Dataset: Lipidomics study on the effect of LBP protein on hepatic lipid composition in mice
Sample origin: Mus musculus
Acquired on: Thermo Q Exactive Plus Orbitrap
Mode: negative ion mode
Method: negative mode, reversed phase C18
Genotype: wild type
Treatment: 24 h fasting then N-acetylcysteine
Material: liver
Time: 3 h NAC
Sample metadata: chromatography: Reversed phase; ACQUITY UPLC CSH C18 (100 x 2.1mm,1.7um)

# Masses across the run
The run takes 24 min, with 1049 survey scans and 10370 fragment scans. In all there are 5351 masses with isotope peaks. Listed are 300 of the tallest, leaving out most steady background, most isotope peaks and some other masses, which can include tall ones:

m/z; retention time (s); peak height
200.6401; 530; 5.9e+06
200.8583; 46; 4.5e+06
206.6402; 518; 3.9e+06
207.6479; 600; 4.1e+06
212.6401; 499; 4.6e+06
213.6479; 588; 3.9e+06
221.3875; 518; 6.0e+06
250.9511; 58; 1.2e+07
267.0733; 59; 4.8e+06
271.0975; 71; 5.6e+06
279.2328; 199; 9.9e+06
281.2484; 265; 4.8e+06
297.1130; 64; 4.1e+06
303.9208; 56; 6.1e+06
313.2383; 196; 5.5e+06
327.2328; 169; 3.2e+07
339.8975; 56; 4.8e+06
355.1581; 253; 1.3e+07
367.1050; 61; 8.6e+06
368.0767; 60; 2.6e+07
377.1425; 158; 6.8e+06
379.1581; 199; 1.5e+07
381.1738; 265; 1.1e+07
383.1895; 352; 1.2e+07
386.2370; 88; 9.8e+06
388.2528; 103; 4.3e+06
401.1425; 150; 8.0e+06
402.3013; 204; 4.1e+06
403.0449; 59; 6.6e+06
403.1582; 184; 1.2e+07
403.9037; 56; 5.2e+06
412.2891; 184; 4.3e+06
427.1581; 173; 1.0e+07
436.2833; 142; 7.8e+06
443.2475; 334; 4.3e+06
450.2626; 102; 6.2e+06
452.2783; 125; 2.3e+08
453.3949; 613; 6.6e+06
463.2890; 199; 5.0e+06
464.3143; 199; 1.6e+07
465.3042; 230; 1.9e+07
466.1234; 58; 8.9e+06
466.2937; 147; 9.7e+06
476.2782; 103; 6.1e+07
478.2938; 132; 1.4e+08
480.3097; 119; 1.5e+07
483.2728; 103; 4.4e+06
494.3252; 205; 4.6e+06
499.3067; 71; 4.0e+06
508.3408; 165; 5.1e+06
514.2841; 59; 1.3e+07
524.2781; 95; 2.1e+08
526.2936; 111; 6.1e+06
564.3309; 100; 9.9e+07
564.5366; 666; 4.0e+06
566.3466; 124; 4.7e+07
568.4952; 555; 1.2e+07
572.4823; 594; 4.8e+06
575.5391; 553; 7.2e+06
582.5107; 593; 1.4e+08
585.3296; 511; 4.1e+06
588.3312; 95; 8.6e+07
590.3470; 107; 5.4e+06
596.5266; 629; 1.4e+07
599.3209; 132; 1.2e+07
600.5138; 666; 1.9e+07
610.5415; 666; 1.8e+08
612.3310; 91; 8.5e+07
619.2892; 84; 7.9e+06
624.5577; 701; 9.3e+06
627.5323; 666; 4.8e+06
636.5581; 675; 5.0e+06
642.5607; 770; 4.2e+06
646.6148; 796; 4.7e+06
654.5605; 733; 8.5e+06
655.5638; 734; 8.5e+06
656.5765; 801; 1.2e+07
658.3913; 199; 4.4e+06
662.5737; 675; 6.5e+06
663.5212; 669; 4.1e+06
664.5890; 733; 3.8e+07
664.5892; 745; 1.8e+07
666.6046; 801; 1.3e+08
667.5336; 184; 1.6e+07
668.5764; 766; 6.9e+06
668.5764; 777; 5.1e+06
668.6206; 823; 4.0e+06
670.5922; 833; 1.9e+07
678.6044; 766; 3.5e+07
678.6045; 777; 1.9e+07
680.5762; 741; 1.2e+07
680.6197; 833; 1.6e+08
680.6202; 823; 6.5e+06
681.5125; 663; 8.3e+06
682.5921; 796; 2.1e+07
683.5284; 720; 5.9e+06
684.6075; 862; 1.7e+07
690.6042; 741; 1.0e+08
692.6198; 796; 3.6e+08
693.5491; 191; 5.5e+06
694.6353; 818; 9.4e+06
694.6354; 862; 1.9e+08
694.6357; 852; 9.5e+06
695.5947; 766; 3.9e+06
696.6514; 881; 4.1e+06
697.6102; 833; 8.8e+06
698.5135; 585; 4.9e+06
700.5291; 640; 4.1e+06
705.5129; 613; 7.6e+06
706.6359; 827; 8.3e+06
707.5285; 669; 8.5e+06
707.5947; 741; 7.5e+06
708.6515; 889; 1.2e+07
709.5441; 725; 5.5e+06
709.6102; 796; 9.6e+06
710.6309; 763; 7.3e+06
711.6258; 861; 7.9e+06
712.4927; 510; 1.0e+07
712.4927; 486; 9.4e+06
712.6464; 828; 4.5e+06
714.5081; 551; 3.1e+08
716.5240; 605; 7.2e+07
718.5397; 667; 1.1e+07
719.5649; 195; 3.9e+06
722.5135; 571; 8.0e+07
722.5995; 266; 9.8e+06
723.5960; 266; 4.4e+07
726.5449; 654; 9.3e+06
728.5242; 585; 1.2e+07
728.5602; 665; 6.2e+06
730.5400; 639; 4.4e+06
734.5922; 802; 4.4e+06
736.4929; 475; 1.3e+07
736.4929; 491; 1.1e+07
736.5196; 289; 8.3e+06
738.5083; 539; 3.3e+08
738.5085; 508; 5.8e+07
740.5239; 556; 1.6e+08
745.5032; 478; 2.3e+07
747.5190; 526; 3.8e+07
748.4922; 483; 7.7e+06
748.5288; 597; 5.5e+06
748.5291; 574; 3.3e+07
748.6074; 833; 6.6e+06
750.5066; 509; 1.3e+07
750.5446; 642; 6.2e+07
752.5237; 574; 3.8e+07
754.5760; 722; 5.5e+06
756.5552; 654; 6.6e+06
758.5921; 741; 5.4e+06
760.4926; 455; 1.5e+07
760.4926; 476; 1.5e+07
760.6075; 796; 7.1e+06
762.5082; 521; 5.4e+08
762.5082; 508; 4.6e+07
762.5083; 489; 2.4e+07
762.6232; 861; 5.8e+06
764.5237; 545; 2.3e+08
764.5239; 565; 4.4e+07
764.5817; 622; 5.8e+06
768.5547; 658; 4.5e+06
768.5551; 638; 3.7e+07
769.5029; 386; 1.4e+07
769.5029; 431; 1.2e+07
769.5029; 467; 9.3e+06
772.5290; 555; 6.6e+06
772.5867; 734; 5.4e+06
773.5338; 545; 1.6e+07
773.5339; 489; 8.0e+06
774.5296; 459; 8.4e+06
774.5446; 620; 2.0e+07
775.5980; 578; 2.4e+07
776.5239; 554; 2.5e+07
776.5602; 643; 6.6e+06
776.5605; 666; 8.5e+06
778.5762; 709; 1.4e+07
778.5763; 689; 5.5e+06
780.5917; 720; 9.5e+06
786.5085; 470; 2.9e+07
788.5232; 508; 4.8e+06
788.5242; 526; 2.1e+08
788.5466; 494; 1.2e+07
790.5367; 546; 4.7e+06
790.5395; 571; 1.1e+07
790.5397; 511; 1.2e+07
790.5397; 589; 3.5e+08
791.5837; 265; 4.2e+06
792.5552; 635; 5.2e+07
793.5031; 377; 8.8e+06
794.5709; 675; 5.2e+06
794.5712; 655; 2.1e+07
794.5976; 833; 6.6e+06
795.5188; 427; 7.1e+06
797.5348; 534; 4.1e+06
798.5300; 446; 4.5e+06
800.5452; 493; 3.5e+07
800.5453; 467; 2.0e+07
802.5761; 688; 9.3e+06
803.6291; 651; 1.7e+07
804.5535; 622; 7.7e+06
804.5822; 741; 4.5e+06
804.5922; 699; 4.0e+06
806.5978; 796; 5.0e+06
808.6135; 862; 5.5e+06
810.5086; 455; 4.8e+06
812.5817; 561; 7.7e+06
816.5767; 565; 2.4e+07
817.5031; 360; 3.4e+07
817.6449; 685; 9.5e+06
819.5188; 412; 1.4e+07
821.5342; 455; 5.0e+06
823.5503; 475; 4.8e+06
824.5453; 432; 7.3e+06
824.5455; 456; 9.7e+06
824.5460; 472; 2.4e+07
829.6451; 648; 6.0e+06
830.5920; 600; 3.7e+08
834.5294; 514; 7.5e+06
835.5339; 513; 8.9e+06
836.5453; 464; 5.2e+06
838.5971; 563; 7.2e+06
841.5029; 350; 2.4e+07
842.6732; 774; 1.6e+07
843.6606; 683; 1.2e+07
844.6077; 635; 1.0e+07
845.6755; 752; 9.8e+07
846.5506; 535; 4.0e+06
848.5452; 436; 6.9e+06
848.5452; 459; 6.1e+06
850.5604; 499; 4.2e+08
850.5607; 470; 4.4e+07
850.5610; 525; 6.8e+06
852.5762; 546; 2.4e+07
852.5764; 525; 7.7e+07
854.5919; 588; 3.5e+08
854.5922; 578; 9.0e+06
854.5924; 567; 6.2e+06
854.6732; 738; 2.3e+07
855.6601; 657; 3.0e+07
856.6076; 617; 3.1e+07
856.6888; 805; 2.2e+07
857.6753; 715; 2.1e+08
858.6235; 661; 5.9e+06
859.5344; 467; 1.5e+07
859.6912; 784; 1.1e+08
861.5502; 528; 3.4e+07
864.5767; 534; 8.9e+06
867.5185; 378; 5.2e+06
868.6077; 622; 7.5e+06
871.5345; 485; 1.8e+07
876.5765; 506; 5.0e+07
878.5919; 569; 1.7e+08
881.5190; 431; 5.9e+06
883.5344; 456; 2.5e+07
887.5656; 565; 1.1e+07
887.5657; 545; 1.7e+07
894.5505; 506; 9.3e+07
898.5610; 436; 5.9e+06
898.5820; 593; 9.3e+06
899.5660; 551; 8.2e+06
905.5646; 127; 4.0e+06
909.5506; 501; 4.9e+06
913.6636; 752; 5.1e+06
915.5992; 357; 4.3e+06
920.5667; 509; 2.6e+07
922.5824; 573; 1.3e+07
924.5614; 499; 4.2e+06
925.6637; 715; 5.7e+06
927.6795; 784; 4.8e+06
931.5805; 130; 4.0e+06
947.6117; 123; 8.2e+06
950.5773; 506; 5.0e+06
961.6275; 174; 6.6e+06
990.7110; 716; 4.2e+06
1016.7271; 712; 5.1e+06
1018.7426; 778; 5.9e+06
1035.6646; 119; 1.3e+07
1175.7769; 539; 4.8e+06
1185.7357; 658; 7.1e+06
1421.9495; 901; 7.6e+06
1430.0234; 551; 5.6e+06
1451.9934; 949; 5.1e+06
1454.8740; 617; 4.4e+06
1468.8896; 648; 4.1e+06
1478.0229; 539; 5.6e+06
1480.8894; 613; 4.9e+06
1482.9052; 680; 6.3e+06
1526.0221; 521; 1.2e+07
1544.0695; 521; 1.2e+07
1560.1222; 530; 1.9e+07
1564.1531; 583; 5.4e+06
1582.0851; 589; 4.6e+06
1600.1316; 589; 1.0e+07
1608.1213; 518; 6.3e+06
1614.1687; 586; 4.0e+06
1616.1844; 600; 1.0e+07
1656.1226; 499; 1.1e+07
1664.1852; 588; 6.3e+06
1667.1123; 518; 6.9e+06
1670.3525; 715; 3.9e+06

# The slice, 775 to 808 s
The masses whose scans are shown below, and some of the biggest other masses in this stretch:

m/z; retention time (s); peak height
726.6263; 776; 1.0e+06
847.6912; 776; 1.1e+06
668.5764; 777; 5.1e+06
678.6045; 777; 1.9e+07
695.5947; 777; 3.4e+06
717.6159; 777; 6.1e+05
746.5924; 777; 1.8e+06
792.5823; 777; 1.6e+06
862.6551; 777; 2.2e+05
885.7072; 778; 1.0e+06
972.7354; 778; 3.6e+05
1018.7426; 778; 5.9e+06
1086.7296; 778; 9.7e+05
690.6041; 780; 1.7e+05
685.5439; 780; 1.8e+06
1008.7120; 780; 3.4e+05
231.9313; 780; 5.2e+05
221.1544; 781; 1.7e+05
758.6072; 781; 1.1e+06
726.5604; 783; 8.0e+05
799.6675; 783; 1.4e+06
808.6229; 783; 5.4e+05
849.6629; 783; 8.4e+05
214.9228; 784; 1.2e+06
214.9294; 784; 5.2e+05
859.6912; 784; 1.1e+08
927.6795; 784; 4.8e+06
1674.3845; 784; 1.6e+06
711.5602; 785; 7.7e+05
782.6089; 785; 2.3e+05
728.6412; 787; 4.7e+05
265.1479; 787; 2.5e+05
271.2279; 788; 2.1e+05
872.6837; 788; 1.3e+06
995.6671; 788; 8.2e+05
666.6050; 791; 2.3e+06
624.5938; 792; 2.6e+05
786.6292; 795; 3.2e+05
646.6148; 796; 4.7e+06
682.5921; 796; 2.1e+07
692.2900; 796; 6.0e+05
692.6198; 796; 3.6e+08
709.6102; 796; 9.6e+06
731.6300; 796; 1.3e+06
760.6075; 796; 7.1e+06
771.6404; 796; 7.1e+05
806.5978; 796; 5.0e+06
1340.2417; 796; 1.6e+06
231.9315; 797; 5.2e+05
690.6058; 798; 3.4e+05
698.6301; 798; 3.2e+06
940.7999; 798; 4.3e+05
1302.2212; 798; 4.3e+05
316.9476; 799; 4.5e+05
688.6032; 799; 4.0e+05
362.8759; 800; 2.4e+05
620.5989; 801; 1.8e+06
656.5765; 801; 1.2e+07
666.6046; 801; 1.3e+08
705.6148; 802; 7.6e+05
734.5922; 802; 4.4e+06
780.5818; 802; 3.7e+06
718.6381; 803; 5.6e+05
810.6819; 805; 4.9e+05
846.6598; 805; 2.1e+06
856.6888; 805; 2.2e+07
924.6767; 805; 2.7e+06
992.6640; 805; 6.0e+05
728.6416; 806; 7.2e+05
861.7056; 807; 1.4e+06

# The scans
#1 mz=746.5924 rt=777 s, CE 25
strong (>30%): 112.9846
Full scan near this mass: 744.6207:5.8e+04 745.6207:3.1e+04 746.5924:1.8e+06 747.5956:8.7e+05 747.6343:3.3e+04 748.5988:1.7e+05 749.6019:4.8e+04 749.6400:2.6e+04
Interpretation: Ion formula probably C43H81NNaO7-. This ion alone may not settle the call. Confidence 0.67.
Peaks:
  m/z 112.9846 C2H2NaO4-

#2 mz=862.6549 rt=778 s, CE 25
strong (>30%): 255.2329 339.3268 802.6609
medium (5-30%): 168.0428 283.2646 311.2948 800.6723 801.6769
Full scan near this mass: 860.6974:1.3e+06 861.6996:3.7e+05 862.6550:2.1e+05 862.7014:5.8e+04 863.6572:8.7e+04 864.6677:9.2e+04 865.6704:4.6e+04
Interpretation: Ion formula probably C47H93NO10P-. Confidence 0.77.
Peaks:
  m/z 168.0428 C4H11NO4P-
  m/z 255.2329 C16H31O2-
  m/z 283.2646 C18H35O2-
  m/z 311.2948 C20H39O2-
  m/z 339.3268 C22H43O2-

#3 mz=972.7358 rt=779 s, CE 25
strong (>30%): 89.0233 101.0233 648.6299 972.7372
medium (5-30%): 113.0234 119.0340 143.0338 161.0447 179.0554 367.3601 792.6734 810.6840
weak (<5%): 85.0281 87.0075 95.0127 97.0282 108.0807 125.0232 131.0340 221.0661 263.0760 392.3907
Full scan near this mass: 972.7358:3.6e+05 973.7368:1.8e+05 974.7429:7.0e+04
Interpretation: Ion formula C54H102NO13-; adduct and structure open. Confidence 0.98. Likely class: Sphingolipids.
Peaks:
  m/z 113.0234 C5H5O3-
  m/z 119.0340 C4H7O4-
  m/z 131.0340 C5H7O4-
  m/z 161.0447 C6H9O5-
  m/z 179.0554 C6H11O6-
  m/z 221.0661 C8H13O7-
  m/z 648.6299 C42H82NO3-
  m/z 792.6734 C48H90NO7-
  m/z 810.6840 C48H92NO8-
  m/z 972.7372 precursor

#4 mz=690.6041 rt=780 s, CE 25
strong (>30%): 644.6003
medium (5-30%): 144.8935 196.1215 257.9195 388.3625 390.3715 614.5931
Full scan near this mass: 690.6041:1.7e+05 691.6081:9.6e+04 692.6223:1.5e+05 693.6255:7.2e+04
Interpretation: Ion formula probably C43H80NO5-. This ion alone may not settle the call.

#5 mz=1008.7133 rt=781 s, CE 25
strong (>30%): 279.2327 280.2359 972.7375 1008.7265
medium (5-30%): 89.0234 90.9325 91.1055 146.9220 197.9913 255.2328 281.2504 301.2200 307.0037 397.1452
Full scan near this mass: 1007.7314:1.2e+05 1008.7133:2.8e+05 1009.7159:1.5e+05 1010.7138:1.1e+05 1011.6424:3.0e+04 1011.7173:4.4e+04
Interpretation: Comes out with scan 3, and together they fit one molecule, C54H103NO13, as [M-H]- there and [M+Cl]- here. Likely the lipid Hex2Cer 42:1;O2 (C54H103NO13, [M+Cl]-). This ion alone may not settle the call. Confidence 0.84.
Peaks:
  m/z 89.0234 C3H5O3-
  m/z 255.2328 C16H31O2-
  m/z 279.2327 C18H31O2-
  m/z 972.7375 C54H102NO13- (loss of HCl)

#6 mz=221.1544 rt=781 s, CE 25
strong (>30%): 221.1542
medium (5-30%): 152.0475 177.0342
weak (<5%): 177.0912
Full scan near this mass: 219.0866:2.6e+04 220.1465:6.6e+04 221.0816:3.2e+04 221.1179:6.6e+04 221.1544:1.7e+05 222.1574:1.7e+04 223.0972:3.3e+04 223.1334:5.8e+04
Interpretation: Ion formula C14H21O2-; adduct and structure open. May be an in-source fragment.

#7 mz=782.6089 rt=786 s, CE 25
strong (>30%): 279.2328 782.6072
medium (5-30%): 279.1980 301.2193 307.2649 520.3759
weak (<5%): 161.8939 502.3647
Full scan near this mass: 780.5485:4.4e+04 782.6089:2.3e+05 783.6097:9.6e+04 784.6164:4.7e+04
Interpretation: C45H85NO7P-; most likely C45H86NO7P as [M-H]-. No structure assigned. Confidence 0.97. Likely class: Glycerophospholipids.
Peaks:
  m/z 279.2328 C18H31O2-
  m/z 307.2649 C20H35O2-
  m/z 520.3759 C27H55NO6P-
  m/z 782.6072 precursor

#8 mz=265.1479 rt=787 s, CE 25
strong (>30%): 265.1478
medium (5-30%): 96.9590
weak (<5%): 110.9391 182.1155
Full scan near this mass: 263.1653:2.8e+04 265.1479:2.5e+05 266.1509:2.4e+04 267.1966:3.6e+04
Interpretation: Ion formula probably C12H25O4S-. Confidence 0.51.
Peaks:
  m/z 96.9590 HO4S-
  m/z 265.1478 precursor

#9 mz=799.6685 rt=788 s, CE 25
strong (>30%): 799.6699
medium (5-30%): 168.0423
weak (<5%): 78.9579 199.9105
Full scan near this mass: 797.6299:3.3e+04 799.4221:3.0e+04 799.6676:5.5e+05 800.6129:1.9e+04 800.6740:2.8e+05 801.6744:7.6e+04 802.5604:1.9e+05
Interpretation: C46H92N2O6P-; most likely C46H93N2O6P as [M-H]-. No structure assigned. Confidence 0.84.
Peaks:
  m/z 168.0423 C4H11NO4P-
  m/z 799.6699 precursor

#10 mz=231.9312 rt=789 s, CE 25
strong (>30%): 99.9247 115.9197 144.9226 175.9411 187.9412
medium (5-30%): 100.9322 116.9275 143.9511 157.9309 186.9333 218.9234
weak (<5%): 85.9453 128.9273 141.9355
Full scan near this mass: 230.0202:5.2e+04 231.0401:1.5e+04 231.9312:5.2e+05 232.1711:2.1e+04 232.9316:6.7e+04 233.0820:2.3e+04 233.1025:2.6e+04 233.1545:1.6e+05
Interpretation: Likely inorganic or metal-containing ion. Confidence 0.80.

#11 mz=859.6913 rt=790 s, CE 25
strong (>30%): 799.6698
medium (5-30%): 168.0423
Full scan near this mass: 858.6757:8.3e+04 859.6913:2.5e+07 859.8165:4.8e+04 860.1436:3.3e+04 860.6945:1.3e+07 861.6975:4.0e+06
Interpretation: C48H96N2O8P-; most likely C47H95N2O6P as [M+HCOO]-. No structure assigned. Confidence 0.90.
Peaks:
  m/z 168.0423 C4H11NO4P-
  m/z 799.6698 C46H92N2O6P- (loss of C2H4O2)

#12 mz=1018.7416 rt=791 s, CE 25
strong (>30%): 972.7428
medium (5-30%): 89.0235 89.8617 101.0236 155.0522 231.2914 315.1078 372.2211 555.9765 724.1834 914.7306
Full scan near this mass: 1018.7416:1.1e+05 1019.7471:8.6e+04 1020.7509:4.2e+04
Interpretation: Elutes with scan 5, and together they fit one molecule, C54H103NO13, as [M+Cl]- there and [M+HCOO]- here. So this ion is probably C55H104NO15-.

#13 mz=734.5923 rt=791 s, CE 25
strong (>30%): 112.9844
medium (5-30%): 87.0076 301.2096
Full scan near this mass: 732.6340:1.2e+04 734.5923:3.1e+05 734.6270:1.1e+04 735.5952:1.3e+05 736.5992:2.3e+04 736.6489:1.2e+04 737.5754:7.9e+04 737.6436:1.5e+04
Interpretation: Ion formula probably C42H81NNaO7-. This ion alone may not settle the call.

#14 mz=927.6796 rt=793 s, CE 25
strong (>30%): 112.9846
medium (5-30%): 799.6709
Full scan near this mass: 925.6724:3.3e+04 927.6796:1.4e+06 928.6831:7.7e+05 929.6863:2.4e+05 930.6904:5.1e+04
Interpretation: Appears at about the same time as scan 11, and the two masses fit one molecule, C47H95N2O6P, as [M+HCOO]- there and [M+HCOO+HCOONa]- here. That would make the ion C49H97N2NaO10P-.
Peaks:
  m/z 112.9846 C2H2NaO4-
  m/z 799.6709 C46H92N2O6P-

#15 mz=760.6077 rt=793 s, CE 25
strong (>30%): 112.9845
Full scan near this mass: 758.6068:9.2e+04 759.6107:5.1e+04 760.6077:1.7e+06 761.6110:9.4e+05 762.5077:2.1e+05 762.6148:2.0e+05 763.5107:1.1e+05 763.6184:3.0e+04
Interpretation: Ion formula C44H83NNaO7-; adduct and structure open. This ion alone may not settle the call.

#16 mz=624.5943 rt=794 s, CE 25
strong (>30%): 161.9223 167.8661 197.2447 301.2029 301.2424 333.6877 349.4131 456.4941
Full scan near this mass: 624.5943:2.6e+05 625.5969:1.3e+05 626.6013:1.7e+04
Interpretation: Ion formula probably C39H78NO4-. A better scan would help confirm this.

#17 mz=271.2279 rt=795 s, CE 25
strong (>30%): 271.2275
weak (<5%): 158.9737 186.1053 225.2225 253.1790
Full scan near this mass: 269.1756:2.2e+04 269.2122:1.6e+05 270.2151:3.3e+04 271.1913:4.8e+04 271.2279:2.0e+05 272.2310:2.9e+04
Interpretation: Ion formula C16H31O3-; adduct and structure open.

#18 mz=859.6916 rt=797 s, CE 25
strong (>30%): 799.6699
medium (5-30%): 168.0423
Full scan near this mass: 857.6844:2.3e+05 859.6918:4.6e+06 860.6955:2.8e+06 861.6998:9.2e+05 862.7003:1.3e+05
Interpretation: C48H96N2O8P-; most likely C47H95N2O6P as [M+HCOO]-. No structure assigned. Confidence 0.90.
Peaks:
  m/z 168.0423 C4H11NO4P-
  m/z 799.6699 C46H92N2O6P- (loss of C2H4O2)

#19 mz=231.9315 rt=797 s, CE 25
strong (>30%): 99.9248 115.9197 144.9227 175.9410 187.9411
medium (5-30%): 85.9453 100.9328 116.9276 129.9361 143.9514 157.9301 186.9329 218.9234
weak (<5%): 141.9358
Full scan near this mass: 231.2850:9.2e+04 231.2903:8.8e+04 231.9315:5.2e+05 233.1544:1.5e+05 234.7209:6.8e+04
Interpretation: Likely inorganic or metal-containing ion. Confidence 0.80.

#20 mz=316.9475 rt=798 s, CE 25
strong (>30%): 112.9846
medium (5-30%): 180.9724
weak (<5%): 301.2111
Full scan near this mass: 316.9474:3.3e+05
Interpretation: Likely inorganic or metal-containing ion. Confidence 0.80.

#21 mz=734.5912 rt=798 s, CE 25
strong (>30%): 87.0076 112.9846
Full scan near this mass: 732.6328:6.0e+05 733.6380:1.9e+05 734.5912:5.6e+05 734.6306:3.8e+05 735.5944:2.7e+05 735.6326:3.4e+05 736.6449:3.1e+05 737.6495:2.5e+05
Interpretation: Tentatively the lipid Cer 40:1;O2 (C40H79NO3, [M+CF3COO]-). This ion alone may not settle the call. Confidence 0.57.
Peaks:
  m/z 112.9846 C2F3O2-

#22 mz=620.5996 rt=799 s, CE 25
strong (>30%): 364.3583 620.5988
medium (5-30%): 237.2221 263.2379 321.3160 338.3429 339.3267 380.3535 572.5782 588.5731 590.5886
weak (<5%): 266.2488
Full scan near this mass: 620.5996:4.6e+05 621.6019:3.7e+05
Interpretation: Appears at about the same time as scan 21, and the two masses fit one molecule, C40H79NO3, as [M+CF3COO]- there and [M-H]- here. C40H79NO3, [M-H]-: Cer 40:1;O2 or an isomer (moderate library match). (ceramide).
Peaks:
  m/z 237.2221 C16H29O-
  m/z 263.2379 C18H31O-
  m/z 321.3160 C22H41O-
  m/z 338.3429 C22H44NO-
  m/z 339.3267 C22H43O2-
  m/z 364.3583 C24H46NO-
  m/z 380.3535 C24H46NO2-
  m/z 572.5782 C39H74NO- (loss of CH4O2)
  m/z 588.5731 C39H74NO2- (loss of CH4O)
  m/z 590.5886 C39H76NO2- (loss of CH2O)
  m/z 620.5988 precursor

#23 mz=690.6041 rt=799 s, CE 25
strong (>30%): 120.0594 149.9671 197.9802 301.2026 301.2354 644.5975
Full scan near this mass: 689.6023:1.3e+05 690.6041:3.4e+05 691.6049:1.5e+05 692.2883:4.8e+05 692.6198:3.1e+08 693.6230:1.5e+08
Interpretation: Ion formula C43H80NO5-; adduct and structure open. A better scan would help confirm this. Much of the strong signal is not assigned to this ion.

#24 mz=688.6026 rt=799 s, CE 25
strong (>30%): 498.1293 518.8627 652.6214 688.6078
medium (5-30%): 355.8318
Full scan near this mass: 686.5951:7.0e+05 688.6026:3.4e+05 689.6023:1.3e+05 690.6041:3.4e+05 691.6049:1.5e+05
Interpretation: Likely inorganic or metal-containing ion. Confidence 0.65.

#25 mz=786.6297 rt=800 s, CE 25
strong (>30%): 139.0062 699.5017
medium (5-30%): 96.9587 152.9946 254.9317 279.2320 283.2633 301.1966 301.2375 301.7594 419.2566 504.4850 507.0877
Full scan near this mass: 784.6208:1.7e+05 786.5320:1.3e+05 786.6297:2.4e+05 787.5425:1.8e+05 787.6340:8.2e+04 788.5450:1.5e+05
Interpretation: Ion formula probably C45H87NO7P-. The selected precursor is its M+2 isotope peak.

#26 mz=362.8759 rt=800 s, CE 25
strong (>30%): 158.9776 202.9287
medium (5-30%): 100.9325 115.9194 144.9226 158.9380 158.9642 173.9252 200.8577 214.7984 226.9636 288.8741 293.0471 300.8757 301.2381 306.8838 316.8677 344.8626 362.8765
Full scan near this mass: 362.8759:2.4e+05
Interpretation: Likely inorganic or metal-containing ion. Confidence 0.80.

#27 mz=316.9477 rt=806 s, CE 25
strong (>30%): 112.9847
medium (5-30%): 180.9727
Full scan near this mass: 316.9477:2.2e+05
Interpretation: Probably not a sample metabolite as such: salt cluster ion, C5HO6F6Na2-. Confidence 0.95.

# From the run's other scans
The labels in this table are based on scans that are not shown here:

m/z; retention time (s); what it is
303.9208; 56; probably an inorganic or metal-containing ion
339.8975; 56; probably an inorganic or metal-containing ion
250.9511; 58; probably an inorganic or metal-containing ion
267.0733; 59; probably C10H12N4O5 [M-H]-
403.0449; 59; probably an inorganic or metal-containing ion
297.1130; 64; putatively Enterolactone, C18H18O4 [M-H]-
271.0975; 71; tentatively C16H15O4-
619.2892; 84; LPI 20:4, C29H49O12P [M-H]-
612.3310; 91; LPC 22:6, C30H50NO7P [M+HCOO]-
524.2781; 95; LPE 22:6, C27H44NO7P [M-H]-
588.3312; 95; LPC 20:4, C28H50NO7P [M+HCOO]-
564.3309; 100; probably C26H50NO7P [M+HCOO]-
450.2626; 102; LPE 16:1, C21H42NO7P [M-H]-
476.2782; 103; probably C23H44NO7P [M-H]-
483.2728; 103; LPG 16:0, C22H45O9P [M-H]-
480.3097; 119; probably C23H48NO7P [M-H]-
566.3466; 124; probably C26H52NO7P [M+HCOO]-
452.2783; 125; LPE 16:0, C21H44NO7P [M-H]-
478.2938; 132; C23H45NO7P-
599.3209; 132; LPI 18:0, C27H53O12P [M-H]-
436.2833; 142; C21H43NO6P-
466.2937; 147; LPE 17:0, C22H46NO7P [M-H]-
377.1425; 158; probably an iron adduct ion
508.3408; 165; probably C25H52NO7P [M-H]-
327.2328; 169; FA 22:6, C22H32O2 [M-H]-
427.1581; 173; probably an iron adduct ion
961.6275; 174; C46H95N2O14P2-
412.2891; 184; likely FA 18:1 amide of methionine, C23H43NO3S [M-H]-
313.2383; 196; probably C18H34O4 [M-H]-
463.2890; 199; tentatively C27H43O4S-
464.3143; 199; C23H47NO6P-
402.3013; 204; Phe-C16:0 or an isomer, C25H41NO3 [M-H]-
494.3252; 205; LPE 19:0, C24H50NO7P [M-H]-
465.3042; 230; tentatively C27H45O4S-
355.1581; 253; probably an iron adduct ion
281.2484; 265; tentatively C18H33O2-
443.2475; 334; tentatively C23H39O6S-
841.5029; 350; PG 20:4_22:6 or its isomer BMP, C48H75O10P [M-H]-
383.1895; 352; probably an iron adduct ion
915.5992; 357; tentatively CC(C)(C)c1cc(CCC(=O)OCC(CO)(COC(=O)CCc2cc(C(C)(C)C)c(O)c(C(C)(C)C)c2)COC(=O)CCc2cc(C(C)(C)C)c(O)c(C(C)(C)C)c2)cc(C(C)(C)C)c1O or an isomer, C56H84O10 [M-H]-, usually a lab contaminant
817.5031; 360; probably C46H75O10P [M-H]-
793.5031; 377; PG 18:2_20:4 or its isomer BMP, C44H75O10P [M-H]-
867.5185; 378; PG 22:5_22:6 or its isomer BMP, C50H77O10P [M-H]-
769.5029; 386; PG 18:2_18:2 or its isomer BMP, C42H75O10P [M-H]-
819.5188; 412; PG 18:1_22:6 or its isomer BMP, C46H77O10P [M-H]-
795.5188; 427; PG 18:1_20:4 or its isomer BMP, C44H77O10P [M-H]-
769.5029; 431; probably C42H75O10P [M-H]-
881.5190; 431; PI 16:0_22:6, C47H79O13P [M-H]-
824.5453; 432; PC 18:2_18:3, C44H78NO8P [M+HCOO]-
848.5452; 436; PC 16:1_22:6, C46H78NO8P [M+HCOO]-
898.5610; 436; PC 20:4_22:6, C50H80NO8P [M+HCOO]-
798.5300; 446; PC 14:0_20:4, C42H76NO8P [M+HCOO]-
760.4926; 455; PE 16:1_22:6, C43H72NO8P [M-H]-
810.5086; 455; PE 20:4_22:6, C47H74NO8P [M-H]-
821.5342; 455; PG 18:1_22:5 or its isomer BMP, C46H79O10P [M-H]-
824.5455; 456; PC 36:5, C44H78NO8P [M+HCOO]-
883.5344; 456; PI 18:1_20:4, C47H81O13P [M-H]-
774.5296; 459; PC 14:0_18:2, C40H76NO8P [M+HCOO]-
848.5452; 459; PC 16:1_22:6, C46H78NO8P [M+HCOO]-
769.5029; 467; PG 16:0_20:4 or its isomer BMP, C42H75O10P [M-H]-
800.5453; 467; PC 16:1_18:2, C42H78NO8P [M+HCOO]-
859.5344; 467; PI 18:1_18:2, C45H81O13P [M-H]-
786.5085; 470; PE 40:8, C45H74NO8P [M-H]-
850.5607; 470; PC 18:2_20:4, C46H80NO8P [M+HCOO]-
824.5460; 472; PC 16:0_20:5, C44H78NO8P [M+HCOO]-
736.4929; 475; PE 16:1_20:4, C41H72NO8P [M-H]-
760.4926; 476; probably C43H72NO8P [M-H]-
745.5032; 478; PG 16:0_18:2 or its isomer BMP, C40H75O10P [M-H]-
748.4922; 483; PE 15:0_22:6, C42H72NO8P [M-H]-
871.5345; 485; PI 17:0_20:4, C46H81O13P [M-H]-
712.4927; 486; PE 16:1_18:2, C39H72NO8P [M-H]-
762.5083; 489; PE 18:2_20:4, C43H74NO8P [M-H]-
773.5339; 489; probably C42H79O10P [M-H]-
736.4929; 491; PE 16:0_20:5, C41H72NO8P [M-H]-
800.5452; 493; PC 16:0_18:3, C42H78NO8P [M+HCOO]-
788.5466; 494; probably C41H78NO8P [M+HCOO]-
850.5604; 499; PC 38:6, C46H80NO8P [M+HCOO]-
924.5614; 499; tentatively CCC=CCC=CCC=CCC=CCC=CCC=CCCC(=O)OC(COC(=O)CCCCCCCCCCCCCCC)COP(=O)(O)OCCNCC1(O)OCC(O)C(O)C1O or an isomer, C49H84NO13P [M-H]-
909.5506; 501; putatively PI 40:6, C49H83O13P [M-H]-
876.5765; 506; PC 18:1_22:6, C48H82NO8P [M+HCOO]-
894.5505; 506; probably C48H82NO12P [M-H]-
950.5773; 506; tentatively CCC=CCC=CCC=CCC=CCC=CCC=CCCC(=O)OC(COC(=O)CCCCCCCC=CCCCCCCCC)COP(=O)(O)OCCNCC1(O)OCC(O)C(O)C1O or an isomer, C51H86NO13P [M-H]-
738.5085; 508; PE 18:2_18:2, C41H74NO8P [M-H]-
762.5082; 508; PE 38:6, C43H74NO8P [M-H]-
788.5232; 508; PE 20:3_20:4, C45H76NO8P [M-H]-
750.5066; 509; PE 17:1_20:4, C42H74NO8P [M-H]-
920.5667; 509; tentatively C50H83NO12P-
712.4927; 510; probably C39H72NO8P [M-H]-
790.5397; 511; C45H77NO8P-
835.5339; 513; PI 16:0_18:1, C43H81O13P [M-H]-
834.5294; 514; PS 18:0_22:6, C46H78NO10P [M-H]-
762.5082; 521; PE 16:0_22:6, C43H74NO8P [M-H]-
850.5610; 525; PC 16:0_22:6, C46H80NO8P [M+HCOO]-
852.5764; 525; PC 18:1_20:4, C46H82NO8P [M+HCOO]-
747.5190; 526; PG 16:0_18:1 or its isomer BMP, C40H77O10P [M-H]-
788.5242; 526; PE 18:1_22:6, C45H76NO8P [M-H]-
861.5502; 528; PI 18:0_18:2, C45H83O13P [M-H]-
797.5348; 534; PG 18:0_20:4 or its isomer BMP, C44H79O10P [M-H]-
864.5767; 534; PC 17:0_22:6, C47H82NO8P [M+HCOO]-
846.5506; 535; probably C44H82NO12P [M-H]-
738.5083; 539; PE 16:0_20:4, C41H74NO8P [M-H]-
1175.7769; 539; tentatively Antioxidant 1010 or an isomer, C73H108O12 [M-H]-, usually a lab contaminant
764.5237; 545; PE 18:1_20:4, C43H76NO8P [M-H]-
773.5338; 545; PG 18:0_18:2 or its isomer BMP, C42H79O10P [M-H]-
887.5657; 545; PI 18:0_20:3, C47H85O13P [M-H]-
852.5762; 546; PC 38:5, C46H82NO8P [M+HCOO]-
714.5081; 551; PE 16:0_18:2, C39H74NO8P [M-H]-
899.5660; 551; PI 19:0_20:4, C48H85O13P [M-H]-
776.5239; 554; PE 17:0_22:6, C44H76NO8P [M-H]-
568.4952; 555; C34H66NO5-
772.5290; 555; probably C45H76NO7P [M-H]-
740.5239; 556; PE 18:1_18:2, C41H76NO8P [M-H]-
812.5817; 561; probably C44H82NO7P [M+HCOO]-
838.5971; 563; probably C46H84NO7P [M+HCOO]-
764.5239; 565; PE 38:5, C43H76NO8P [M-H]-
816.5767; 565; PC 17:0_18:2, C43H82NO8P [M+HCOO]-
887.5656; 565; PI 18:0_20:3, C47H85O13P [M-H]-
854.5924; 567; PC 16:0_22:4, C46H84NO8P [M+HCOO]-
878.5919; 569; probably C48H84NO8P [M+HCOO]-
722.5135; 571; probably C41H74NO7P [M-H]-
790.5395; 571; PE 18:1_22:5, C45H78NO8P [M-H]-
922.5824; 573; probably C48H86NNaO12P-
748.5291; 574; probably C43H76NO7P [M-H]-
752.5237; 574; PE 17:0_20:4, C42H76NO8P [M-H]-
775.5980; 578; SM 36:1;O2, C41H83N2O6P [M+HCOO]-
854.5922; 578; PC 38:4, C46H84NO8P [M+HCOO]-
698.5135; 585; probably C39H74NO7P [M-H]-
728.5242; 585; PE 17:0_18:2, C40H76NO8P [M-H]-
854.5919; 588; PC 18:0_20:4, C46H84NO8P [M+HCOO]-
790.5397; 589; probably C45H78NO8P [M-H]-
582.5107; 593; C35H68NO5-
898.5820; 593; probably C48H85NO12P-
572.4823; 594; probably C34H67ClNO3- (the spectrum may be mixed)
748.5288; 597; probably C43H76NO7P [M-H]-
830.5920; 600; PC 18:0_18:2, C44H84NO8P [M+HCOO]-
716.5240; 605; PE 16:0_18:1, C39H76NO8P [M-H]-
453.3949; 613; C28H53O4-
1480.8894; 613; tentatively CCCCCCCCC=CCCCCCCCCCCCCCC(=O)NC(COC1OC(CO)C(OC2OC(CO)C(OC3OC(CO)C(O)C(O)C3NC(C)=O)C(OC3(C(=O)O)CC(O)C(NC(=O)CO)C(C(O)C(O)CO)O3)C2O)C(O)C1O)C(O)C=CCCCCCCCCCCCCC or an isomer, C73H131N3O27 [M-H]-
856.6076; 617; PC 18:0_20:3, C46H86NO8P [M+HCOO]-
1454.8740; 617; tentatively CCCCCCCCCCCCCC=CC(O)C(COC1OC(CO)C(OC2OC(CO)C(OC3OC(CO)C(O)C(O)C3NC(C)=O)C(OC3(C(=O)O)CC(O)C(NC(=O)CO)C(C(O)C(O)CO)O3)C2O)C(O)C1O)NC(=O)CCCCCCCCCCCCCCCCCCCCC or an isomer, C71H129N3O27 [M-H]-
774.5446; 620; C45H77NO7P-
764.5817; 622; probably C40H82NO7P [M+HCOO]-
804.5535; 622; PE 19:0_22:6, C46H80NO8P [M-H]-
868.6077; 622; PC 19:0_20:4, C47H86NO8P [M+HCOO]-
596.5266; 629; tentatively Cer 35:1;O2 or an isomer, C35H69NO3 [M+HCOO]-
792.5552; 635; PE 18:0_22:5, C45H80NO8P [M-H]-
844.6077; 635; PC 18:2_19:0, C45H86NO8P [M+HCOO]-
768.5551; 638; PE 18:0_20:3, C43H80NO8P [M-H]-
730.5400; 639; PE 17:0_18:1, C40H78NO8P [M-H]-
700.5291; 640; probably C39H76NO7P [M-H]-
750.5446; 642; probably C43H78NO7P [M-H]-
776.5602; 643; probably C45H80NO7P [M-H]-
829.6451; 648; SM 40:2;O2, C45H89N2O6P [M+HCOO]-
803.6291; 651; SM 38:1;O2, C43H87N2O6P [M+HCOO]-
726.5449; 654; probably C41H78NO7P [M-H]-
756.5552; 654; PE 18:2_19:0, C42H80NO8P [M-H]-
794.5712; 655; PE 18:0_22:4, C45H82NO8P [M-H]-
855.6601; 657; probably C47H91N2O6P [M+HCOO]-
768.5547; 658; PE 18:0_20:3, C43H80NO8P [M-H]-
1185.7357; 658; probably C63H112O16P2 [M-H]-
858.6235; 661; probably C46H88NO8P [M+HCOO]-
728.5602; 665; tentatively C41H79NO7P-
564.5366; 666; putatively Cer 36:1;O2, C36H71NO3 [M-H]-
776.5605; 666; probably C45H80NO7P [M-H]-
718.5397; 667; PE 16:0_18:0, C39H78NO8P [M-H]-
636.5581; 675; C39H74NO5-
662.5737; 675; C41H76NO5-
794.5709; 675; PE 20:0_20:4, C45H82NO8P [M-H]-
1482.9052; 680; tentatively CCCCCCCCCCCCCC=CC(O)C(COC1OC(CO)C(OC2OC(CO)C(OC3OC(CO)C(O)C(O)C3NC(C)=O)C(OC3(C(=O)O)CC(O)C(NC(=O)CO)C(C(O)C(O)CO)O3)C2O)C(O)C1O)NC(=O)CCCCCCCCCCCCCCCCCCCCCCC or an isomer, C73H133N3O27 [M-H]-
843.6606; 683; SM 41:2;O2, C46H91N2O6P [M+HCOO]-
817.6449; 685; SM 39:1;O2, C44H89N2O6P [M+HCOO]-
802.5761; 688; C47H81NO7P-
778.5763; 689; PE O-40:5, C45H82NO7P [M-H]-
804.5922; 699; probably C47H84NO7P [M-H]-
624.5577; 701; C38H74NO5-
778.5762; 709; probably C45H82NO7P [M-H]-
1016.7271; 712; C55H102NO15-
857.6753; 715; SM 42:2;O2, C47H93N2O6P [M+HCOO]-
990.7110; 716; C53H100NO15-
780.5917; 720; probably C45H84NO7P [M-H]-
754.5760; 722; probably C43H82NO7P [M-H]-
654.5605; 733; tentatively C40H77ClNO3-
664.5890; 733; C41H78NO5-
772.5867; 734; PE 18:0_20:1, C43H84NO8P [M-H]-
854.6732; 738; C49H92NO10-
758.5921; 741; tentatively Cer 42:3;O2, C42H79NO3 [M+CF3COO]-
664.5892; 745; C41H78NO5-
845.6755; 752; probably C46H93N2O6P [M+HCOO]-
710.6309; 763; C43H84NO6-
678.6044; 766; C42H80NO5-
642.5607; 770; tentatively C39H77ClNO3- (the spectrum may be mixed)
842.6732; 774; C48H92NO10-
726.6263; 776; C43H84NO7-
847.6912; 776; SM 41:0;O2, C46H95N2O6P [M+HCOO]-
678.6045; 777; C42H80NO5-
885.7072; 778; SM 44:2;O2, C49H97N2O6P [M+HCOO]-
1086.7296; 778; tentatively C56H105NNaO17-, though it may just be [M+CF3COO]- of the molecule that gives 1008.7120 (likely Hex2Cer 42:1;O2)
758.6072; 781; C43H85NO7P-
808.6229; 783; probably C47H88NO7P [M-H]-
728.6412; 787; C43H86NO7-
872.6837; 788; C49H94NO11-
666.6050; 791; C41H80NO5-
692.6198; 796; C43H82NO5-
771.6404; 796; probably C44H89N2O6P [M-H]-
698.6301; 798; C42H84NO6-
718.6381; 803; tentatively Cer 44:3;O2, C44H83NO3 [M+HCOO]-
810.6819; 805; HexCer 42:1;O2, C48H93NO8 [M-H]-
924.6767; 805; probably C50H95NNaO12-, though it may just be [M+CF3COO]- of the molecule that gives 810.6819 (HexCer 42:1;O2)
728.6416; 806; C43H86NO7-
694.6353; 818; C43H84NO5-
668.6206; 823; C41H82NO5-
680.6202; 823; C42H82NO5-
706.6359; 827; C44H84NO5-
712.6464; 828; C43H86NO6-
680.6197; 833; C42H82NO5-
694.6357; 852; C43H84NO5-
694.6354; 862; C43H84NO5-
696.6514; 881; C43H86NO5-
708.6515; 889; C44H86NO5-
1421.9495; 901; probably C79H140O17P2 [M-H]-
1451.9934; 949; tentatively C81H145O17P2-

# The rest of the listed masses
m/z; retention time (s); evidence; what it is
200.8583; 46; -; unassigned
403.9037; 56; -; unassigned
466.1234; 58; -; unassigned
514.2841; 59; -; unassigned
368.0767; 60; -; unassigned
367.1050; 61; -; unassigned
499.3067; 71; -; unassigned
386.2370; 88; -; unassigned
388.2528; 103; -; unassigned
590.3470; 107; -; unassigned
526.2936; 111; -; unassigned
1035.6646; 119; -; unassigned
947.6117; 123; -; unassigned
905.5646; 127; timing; probably [2M-H]- of the molecule that gives 452.2783 (LPE 16:0)
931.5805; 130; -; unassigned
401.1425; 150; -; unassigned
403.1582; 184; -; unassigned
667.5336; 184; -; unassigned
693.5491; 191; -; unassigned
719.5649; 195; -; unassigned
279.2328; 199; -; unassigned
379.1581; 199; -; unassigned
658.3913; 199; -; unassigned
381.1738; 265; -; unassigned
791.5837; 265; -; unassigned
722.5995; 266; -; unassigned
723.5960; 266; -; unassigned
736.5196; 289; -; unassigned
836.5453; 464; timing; probably [M-H+CH3COONa]- of the molecule that gives 800.5453 (PC 16:1_18:2)
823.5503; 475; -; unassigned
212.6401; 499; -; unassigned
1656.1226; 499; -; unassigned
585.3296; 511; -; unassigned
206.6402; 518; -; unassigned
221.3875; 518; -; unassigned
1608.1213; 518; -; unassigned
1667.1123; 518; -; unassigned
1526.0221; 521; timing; probably [2M-H]- of the molecule that gives 762.5082 (PE 16:0_22:6)
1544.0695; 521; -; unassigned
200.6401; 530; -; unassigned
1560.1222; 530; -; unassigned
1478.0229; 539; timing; probably [2M-H]- of the molecule that gives 738.5083 (PE 16:0_20:4)
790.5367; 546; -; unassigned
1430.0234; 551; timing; probably [2M-H]- of the molecule that gives 714.5081 (PE 16:0_18:2)
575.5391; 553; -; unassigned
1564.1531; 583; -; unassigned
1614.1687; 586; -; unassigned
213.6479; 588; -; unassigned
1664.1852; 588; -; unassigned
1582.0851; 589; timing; probably [2M-H]- of the molecule that gives 790.5397 (C45H78NO8P)
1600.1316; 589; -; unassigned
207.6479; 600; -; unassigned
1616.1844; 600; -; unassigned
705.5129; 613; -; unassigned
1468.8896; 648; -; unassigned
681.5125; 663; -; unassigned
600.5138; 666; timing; probably [M+Cl]- of the molecule that gives 564.5366 (putatively Cer 36:1;O2)
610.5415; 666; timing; probably [M+HCOO]- of the molecule that gives 564.5366 (putatively Cer 36:1;O2)
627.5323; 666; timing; probably [M+NO3]- of the molecule that gives 564.5366 (putatively Cer 36:1;O2)
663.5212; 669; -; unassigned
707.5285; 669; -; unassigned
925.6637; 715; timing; probably [M+HCOO+HCOONa]- of the molecule that gives 857.6753 (SM 42:2;O2)
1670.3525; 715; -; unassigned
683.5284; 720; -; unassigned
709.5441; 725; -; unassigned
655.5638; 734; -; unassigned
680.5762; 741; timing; probably [M+Cl]- of the molecule that gives 758.5921 (tentatively Cer 42:3;O2)
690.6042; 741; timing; probably [M+HCOO]- of the molecule that gives 758.5921 (tentatively Cer 42:3;O2)
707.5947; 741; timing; probably [M+NO3]- of the molecule that gives 758.5921 (tentatively Cer 42:3;O2)
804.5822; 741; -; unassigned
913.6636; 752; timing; probably [M+HCOO+HCOONa]- of the molecule that gives 845.6755 (C46H93N2O6P)
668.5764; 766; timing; probably [M+Cl]- of the molecule that gives 678.6044 (C41H79NO3)
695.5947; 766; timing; probably [M+NO3]- of the molecule that gives 678.6044 (C41H79NO3)
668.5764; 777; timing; probably [M+Cl]- of the molecule that gives 678.6045 (C41H79NO3)
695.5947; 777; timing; probably [M+NO3]- of the molecule that gives 678.6045 (C41H79NO3)
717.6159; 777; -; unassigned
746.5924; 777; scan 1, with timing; probably [M+HCOO+HCOONa]- of the molecule that gives 678.6045 (C41H79NO3)
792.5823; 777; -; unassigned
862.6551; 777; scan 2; tentatively C47H93NO10P-
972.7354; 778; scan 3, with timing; probably [M-H]- of the molecule that gives 1008.7120 (likely Hex2Cer 42:1;O2)
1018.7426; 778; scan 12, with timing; probably [M+HCOO]- of the molecule that gives 1008.7120 (likely Hex2Cer 42:1;O2)
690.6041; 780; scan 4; tentatively C43H80NO5-
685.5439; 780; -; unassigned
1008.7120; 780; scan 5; likely Hex2Cer 42:1;O2, C54H103NO13 [M+Cl]-
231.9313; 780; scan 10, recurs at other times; probably an inorganic or metal-containing ion (perhaps background, or a peak's tail)
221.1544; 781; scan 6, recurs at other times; probably C14H21O2- (perhaps background, or a peak's tail)
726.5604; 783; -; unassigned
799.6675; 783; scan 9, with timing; C46H92N2O6P-, probably an in-source fragment of the molecule that gives 859.6912 (C47H95N2O6P)
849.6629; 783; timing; probably [M+Cl]- of the molecule that gives 859.6912 (C47H95N2O6P)
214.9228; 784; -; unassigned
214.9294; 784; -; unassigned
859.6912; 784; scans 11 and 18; probably C47H95N2O6P [M+HCOO]-
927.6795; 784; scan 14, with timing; probably [M+HCOO+HCOONa]- of the molecule that gives 859.6912 (C47H95N2O6P)
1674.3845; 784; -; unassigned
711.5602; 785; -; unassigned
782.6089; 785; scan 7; probably C45H86NO7P [M-H]-
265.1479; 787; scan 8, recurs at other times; tentatively C12H25O4S- (perhaps background, or a peak's tail)
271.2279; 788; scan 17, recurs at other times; probably C16H31O3- (perhaps background, or a peak's tail)
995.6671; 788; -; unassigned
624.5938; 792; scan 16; tentatively C39H78NO4-
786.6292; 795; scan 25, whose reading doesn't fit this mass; unassigned
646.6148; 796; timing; probably [M-H]- of the molecule that gives 692.6198 (C42H81NO3)
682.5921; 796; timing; probably [M+Cl]- of the molecule that gives 692.6198 (C42H81NO3)
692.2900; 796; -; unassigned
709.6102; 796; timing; probably [M+NO3]- of the molecule that gives 692.6198 (C42H81NO3)
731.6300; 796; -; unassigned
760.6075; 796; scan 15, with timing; probably [M+HCOO+HCOONa]- of the molecule that gives 692.6198 (C42H81NO3)
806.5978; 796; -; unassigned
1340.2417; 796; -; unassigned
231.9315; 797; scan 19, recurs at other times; probably an inorganic or metal-containing ion (perhaps background, or a peak's tail)
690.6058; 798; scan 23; probably C43H80NO5- (the spectrum may be mixed)
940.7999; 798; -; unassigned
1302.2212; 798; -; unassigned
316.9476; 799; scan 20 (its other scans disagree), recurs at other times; probably an inorganic or metal-containing ion (perhaps background, or a peak's tail)
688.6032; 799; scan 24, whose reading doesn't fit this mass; unassigned
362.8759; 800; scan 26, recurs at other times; probably an inorganic or metal-containing ion (perhaps background, or a peak's tail)
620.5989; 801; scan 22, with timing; probably [M-H]- of the molecule that gives 734.5922 (tentatively Cer 40:1;O2)
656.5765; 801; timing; probably [M+Cl]- of the molecule that gives 734.5922 (tentatively Cer 40:1;O2)
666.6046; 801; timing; probably [M+HCOO]- of the molecule that gives 734.5922 (tentatively Cer 40:1;O2)
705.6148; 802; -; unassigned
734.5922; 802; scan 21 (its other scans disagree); tentatively Cer 40:1;O2, C40H79NO3 [M+CF3COO]-
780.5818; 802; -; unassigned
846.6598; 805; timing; probably [M+Cl]- of the molecule that gives 810.6819 (HexCer 42:1;O2)
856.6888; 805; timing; probably [M+HCOO]- of the molecule that gives 810.6819 (HexCer 42:1;O2)
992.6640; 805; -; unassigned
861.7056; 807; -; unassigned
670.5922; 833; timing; probably [M+Cl]- of the molecule that gives 680.6197 (C41H81NO3)
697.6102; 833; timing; probably [M+NO3]- of the molecule that gives 680.6197 (C41H81NO3)
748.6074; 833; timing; probably [M+HCOO+HCOONa]- of the molecule that gives 680.6197 (C41H81NO3)
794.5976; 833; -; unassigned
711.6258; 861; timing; probably [M+NO3]- of the molecule that gives 694.6354 (C42H83NO3)
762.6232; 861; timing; probably [M+HCOO+HCOONa]- of the molecule that gives 694.6354 (C42H83NO3)
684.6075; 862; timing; probably [M+Cl]- of the molecule that gives 694.6354 (C42H83NO3)
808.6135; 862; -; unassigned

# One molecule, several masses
- At 125 s, 2 masses probably come from one molecule, LPE 16:0 (C21H44NO7P): 452.2783 [M-H]- and 905.5646 [2M-H]-.
- At 467 s, 2 masses probably come from one molecule, PC 16:1_18:2 (C42H78NO8P): 800.5453 [M+HCOO]- and 836.5453 [M-H+CH3COONa]-.
- At 521 s, 2 masses probably come from one molecule, PE 16:0_22:6 (C43H74NO8P): 762.5082 [M-H]- and 1526.0221 [2M-H]-.
- At 539 s, 2 masses probably come from one molecule, PE 16:0_20:4 (C41H74NO8P): 738.5083 [M-H]- and 1478.0229 [2M-H]-.
- At 551 s, 2 masses probably come from one molecule, PE 16:0_18:2 (C39H74NO8P): 714.5081 [M-H]- and 1430.0234 [2M-H]-.
- At 589 s, 2 masses probably come from one molecule, C45H78NO8P: 790.5397 [M-H]- and 1582.0851 [2M-H]-.
- At 666 s, 4 masses probably come from one molecule, putatively Cer 36:1;O2 (C36H71NO3): 564.5366 [M-H]-, 610.5415 [M+HCOO]-, 600.5138 [M+Cl]- and 627.5323 [M+NO3]-.
- At 715 s, 2 masses probably come from one molecule, SM 42:2;O2 (C47H93N2O6P): 857.6753 [M+HCOO]- and 925.6637 [M+HCOO+HCOONa]-.
- At 741 s, 4 masses probably come from one molecule, tentatively Cer 42:3;O2 (C42H79NO3): 758.5921 [M+CF3COO]-, 690.6042 [M+HCOO]-, 680.5762 [M+Cl]- and 707.5947 [M+NO3]-.
- At 752 s, 2 masses probably come from one molecule, C46H93N2O6P: 845.6755 [M+HCOO]- and 913.6636 [M+HCOO+HCOONa]-.
- At 766 s, 3 masses probably come from one molecule, C41H79NO3: 678.6044 [M+HCOO]-, 668.5764 [M+Cl]- and 695.5947 [M+NO3]-.
- At 777 s, 4 masses probably come from one molecule, C41H79NO3: 678.6045 [M+HCOO]-, 668.5764 [M+Cl]-, 695.5947 [M+NO3]- and 746.5924 [M+HCOO+HCOONa]-.
- At 780 s, 3 masses probably come from one molecule, likely Hex2Cer 42:1;O2 (C54H103NO13): 1008.7120 [M+Cl]-, 972.7354 [M-H]- and 1018.7426 [M+HCOO]-.
- At 784 s, 4 masses probably come from one molecule, C47H95N2O6P: 859.6912 [M+HCOO]-, 849.6629 [M+Cl]-, 927.6795 [M+HCOO+HCOONa]- and 799.6675 fragment.
- At 796 s, 5 masses probably come from one molecule, C42H81NO3: 692.6198 [M+HCOO]-, 646.6148 [M-H]-, 682.5921 [M+Cl]-, 709.6102 [M+NO3]- and 760.6075 [M+HCOO+HCOONa]-.
- At 802 s, 4 masses probably come from one molecule, tentatively Cer 40:1;O2 (C40H79NO3): 734.5922 [M+CF3COO]-, 620.5989 [M-H]-, 666.6046 [M+HCOO]- and 656.5765 [M+Cl]-.
- At 805 s, 3 masses probably come from one molecule, HexCer 42:1;O2 (C48H93NO8): 810.6819 [M-H]-, 856.6888 [M+HCOO]- and 846.6598 [M+Cl]-.
- At 833 s, 4 masses probably come from one molecule, C41H81NO3: 680.6197 [M+HCOO]-, 670.5922 [M+Cl]-, 697.6102 [M+NO3]- and 748.6074 [M+HCOO+HCOONa]-.
- At 862 s, 4 masses probably come from one molecule, C42H83NO3: 694.6354 [M+HCOO]-, 684.6075 [M+Cl]-, 711.6258 [M+NO3]- and 762.6232 [M+HCOO+HCOONa]-.